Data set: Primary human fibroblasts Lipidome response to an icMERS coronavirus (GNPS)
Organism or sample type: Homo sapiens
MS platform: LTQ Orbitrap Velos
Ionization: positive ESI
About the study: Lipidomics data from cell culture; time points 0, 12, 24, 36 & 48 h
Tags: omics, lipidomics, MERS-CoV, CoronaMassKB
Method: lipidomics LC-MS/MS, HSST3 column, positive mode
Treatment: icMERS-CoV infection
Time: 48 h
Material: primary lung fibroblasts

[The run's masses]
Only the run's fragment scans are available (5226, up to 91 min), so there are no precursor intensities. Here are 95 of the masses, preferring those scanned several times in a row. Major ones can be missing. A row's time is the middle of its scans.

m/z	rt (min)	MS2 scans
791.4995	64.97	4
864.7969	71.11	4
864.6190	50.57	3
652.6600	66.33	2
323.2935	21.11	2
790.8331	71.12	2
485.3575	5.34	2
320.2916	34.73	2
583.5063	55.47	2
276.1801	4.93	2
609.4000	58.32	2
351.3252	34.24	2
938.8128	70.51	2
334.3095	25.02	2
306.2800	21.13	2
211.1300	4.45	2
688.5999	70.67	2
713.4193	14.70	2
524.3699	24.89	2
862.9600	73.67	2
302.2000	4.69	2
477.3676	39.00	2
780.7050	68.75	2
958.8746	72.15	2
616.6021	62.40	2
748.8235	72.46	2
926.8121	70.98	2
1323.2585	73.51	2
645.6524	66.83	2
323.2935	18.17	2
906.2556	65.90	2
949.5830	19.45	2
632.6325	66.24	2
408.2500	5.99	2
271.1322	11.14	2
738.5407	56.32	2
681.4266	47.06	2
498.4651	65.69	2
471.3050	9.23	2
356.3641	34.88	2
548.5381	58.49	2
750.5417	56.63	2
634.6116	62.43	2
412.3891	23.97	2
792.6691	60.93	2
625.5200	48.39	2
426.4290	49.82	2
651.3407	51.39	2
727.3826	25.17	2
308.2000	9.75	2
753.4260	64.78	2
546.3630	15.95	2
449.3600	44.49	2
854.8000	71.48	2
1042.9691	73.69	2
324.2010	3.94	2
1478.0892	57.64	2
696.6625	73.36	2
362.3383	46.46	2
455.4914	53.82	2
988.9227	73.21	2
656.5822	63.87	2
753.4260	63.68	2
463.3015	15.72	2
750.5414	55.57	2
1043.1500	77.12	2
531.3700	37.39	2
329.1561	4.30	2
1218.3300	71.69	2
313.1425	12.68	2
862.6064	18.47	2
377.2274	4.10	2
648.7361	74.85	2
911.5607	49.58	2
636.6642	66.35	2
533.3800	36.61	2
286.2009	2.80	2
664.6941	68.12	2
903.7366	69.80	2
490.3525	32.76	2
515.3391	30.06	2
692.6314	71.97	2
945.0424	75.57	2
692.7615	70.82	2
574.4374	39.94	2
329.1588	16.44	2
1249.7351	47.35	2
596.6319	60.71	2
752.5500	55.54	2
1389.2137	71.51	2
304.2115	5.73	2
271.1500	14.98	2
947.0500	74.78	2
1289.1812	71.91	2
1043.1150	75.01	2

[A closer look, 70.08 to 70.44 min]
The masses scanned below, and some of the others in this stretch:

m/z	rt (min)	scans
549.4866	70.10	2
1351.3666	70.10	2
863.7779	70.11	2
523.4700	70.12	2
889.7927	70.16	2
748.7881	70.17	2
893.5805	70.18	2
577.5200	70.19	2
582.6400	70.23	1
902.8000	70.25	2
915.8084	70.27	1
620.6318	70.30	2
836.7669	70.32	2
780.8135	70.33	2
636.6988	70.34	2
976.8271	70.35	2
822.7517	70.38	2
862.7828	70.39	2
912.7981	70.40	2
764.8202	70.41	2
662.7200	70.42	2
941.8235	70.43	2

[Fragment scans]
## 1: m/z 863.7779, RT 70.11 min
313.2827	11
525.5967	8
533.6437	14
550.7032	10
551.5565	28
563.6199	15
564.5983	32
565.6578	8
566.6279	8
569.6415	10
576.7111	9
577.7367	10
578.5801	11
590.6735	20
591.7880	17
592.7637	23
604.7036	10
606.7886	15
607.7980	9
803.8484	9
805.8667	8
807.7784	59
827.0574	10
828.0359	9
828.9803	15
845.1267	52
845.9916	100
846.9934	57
Best ion formula, uncertain: C53H103N2O6+. This ion alone may not settle the call.

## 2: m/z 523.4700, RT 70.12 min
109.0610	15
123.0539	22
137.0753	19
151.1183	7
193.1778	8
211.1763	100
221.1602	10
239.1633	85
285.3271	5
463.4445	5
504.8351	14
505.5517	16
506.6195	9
The ion is C33H63O4+. This scan alone may not settle the call.

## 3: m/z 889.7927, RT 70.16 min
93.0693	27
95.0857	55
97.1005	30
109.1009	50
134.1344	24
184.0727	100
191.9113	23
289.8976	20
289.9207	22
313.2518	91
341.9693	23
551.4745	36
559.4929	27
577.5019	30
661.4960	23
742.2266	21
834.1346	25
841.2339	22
Small ions: 109.1009 C8H13+, 97.1005 C7H13+, 95.0857 C7H11+, 93.0693 C7H9+. No confident formula. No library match.

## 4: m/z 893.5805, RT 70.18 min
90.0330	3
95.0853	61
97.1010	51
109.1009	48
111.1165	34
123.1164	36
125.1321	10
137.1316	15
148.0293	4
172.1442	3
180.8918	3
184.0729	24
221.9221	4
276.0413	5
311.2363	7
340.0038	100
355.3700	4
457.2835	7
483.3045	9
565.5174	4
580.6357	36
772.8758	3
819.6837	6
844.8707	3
Small ions: 137.1316 C10H17+, 125.1321 C9H17+, 123.1164 C9H15+, 111.1165 C8H15+, 109.1009 C8H13+, 97.1010 C7H13+, 95.0853 C7H11+. No confident formula. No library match.

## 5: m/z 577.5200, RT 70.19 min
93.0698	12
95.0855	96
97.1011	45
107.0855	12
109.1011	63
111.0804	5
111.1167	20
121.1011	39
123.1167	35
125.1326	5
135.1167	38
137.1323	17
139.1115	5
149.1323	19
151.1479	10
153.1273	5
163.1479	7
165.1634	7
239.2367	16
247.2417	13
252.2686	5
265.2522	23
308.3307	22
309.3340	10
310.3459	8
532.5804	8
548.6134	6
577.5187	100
The ion is C37H69O4+. Class: Glycerolipids.
Peak assignments:
  577.5187 C37H69O4+ (precursor)
  265.2522 C18H33O+
  247.2417 C18H31+
  239.2367 C16H31O+
  165.1634 C12H21+
  163.1479 C12H19+
  153.1273 C10H17O+
  151.1479 C11H19+
  149.1323 C11H17+
  139.1115 C9H15O+
  137.1323 C10H17+
  135.1167 C10H15+
  125.1326 C9H17+
  123.1167 C9H15+
  121.1011 C9H13+
  111.1167 C8H15+
  111.0804 C7H11O+
  109.1011 C8H13+
  107.0855 C8H11+
  97.1011 C7H13+
  95.0855 C7H11+
  93.0698 C7H9+

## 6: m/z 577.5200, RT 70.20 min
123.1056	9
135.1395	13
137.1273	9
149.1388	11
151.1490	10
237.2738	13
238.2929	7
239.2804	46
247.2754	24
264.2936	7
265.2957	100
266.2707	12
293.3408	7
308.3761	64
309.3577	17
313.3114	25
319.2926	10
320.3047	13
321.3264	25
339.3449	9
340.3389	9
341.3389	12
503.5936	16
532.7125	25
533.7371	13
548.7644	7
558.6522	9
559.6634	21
The ion is C37H69O4+. This scan alone may not settle the call.

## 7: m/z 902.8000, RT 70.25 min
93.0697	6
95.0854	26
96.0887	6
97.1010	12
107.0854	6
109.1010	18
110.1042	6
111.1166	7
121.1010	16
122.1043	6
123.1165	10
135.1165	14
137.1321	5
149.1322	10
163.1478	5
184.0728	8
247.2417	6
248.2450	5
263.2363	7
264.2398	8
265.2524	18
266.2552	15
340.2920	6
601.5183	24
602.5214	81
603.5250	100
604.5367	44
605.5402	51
Small ions: 163.1478 C12H19+, 149.1322 C11H17+, 137.1321 C10H17+, 135.1165 C10H15+, 123.1165 C9H15+, 121.1010 C9H13+, 111.1166 C8H15+, 109.1010 C8H13+, 107.0854 C8H11+, 97.1010 C7H13+, 95.0854 C7H11+, 93.0697 C7H9+. No confident formula. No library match.

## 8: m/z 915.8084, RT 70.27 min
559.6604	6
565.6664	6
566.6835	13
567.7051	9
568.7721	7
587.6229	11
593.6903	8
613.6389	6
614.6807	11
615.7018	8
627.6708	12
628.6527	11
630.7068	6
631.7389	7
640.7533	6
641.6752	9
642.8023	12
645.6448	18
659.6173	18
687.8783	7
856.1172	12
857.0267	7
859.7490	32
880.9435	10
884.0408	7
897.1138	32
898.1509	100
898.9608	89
Best ion formula, uncertain: C57H107N2O6+. This ion alone may not settle the call.

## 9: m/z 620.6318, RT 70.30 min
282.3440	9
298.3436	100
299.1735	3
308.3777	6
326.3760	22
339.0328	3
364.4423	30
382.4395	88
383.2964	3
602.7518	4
The ion is C41H82NO2+. This scan alone may not settle the call.

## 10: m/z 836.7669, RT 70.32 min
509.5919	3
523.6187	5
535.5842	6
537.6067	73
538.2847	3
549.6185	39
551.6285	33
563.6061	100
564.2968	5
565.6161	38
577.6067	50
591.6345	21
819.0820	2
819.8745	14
The ion is C52H102NO6+. This scan alone may not settle the call.

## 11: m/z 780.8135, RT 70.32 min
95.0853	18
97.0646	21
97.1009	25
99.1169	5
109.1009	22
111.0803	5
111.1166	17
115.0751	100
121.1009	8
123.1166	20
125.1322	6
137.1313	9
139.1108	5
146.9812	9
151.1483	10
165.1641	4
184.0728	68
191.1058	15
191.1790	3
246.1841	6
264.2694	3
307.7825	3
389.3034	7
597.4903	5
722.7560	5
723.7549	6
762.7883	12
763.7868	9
Small ions: 151.1483 C11H19+, 125.1322 C9H17+, 123.1166 C9H15+, 121.1009 C9H13+, 111.1166 C8H15+, 109.1009 C8H13+, 97.1009 C7H13+, 95.0853 C7H11+. No confident formula. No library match.

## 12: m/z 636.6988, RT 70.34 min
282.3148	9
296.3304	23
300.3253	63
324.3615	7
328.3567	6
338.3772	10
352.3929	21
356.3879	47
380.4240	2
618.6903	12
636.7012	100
Best ion formula, uncertain: C43H90NO+.
Peak assignments:
  636.7012 C43H90NO+ (precursor)
  618.6903 C43H88N+ loss of H2O
  356.3879 C23H50NO+
  352.3929 C24H50N+
  338.3772 C23H48N+
  328.3567 C21H46NO+
  324.3615 C22H46N+
  300.3253 C19H42NO+
  296.3304 C20H42N+
  282.3148 C19H40N+

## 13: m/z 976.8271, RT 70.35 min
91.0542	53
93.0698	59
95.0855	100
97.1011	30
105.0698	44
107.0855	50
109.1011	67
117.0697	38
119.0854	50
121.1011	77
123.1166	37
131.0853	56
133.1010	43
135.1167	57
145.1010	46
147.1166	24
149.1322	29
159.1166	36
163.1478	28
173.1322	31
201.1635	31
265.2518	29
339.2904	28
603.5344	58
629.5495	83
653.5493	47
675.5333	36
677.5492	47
Lipid: TG 60:8 (C63H106O6, [M+NH4]+).
Peak assignments:
  677.5492 C45H73O4+
  675.5333 C45H71O4+
  653.5493 C43H73O4+
  629.5495 C41H73O4+
  603.5344 C39H71O4+
  339.2904 C21H39O3+
  265.2518 C18H33O+
  201.1635 C15H21+
  173.1322 C13H17+
  163.1478 C12H19+
  159.1166 C12H15+
  149.1322 C11H17+
  147.1166 C11H15+
  145.1010 C11H13+
  135.1167 C10H15+
  133.1010 C10H13+
  131.0853 C10H11+
  123.1166 C9H15+
  121.1011 C9H13+
  119.0854 C9H11+
  117.0697 C9H9+
  109.1011 C8H13+
  107.0855 C8H11+
  105.0698 C8H9+
  97.1011 C7H13+
  95.0855 C7H11+
  93.0698 C7H9+
  91.0542 C7H7+

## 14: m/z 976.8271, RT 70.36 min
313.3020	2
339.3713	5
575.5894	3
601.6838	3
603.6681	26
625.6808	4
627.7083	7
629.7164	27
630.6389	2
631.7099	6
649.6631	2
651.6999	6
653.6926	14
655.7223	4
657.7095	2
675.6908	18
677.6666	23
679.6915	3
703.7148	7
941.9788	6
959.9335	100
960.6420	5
Best ion formula, uncertain: C63H110NO6+. This scan alone may not settle the call.

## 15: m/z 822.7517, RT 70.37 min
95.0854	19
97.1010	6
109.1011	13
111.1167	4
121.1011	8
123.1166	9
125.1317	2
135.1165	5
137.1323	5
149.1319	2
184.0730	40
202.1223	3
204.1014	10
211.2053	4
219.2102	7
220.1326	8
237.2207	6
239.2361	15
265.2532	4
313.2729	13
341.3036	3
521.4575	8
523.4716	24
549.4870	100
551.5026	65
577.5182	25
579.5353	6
triacylglycerol; TG 48:1; C51H96O6; [M+NH4]+.
Peak assignments:
  579.5353 C37H71O4+
  577.5182 C37H69O4+
  551.5026 C35H67O4+
  549.4870 C35H65O4+
  523.4716 C33H63O4+
  521.4575 C33H61O4+
  313.2729 C19H37O3+
  239.2361 C16H31O+
  237.2207 C16H29O+
  220.1326 C13H18NO2+
  219.2102 C16H27+
  204.1014 C12H14NO2+
  137.1323 C10H17+
  135.1165 C10H15+
  123.1166 C9H15+
  121.1011 C9H13+
  111.1167 C8H15+
  109.1011 C8H13+
  97.1010 C7H13+
  95.0854 C7H11+

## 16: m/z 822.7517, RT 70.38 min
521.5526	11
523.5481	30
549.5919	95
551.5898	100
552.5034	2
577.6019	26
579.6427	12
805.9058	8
Best ion formula, uncertain: C51H100NO6+. This scan alone may not settle the call.

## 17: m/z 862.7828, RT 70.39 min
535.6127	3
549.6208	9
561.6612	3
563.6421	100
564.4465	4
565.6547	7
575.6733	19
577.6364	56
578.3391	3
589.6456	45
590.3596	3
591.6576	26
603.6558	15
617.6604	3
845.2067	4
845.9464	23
Best ion formula, uncertain: C54H104NO6+. This scan alone may not settle the call.

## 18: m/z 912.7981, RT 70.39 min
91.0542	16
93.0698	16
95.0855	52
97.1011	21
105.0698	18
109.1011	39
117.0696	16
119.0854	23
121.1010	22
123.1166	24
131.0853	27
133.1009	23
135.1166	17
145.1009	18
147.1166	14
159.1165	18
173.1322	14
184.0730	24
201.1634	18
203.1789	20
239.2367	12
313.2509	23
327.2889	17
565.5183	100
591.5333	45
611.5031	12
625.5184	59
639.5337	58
Level 3: TG 55:5 | C58H102O6 | [M+NH4]+.
Peak assignments:
  639.5337 C42H71O4+
  625.5184 C41H69O4+
  611.5031 C40H67O4+
  591.5333 C38H71O4+
  565.5183 C36H69O4+
  327.2889 C20H39O3+
  313.2509 C22H33O+
  239.2367 C16H31O+
  203.1789 C15H23+
  201.1634 C15H21+
  173.1322 C13H17+
  159.1165 C12H15+
  147.1166 C11H15+
  145.1009 C11H13+
  135.1166 C10H15+
  133.1009 C10H13+
  131.0853 C10H11+
  123.1166 C9H15+
  121.1010 C9H13+
  119.0854 C9H11+
  117.0696 C9H9+
  109.1011 C8H13+
  105.0698 C8H9+
  97.1011 C7H13+
  95.0855 C7H11+
  93.0698 C7H9+
  91.0542 C7H7+

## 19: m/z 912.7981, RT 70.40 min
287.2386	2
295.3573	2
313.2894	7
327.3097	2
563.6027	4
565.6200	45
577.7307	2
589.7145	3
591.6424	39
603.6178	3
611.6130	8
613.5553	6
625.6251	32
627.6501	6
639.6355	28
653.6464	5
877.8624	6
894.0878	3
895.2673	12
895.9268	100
Best ion formula, uncertain: C58H106NO6+.

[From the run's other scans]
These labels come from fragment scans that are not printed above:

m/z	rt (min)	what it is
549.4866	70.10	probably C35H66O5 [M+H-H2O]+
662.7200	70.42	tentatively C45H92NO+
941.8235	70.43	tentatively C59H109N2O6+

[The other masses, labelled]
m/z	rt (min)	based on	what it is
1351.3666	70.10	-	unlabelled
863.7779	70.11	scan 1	tentatively C53H103N2O6+
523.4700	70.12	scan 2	probably C33H63O4+
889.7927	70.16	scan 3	unlabelled
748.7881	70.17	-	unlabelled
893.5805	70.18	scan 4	unlabelled
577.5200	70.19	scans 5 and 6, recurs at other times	C37H69O4+ (perhaps background, or a peak's tail)
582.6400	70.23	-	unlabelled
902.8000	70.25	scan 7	unlabelled
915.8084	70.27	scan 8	tentatively C57H107N2O6+
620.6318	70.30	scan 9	probably C41H82NO2+
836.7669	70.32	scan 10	probably C52H102NO6+
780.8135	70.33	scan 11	unlabelled
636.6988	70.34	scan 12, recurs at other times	tentatively C43H90NO+ (perhaps background, or a peak's tail)
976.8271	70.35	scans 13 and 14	TG 60:8, C63H106O6 [M+NH4]+
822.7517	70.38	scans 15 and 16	TG 48:1, C51H96O6 [M+NH4]+
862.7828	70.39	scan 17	tentatively C54H104NO6+
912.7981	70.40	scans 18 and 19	TG 55:5, C58H102O6 [M+NH4]+
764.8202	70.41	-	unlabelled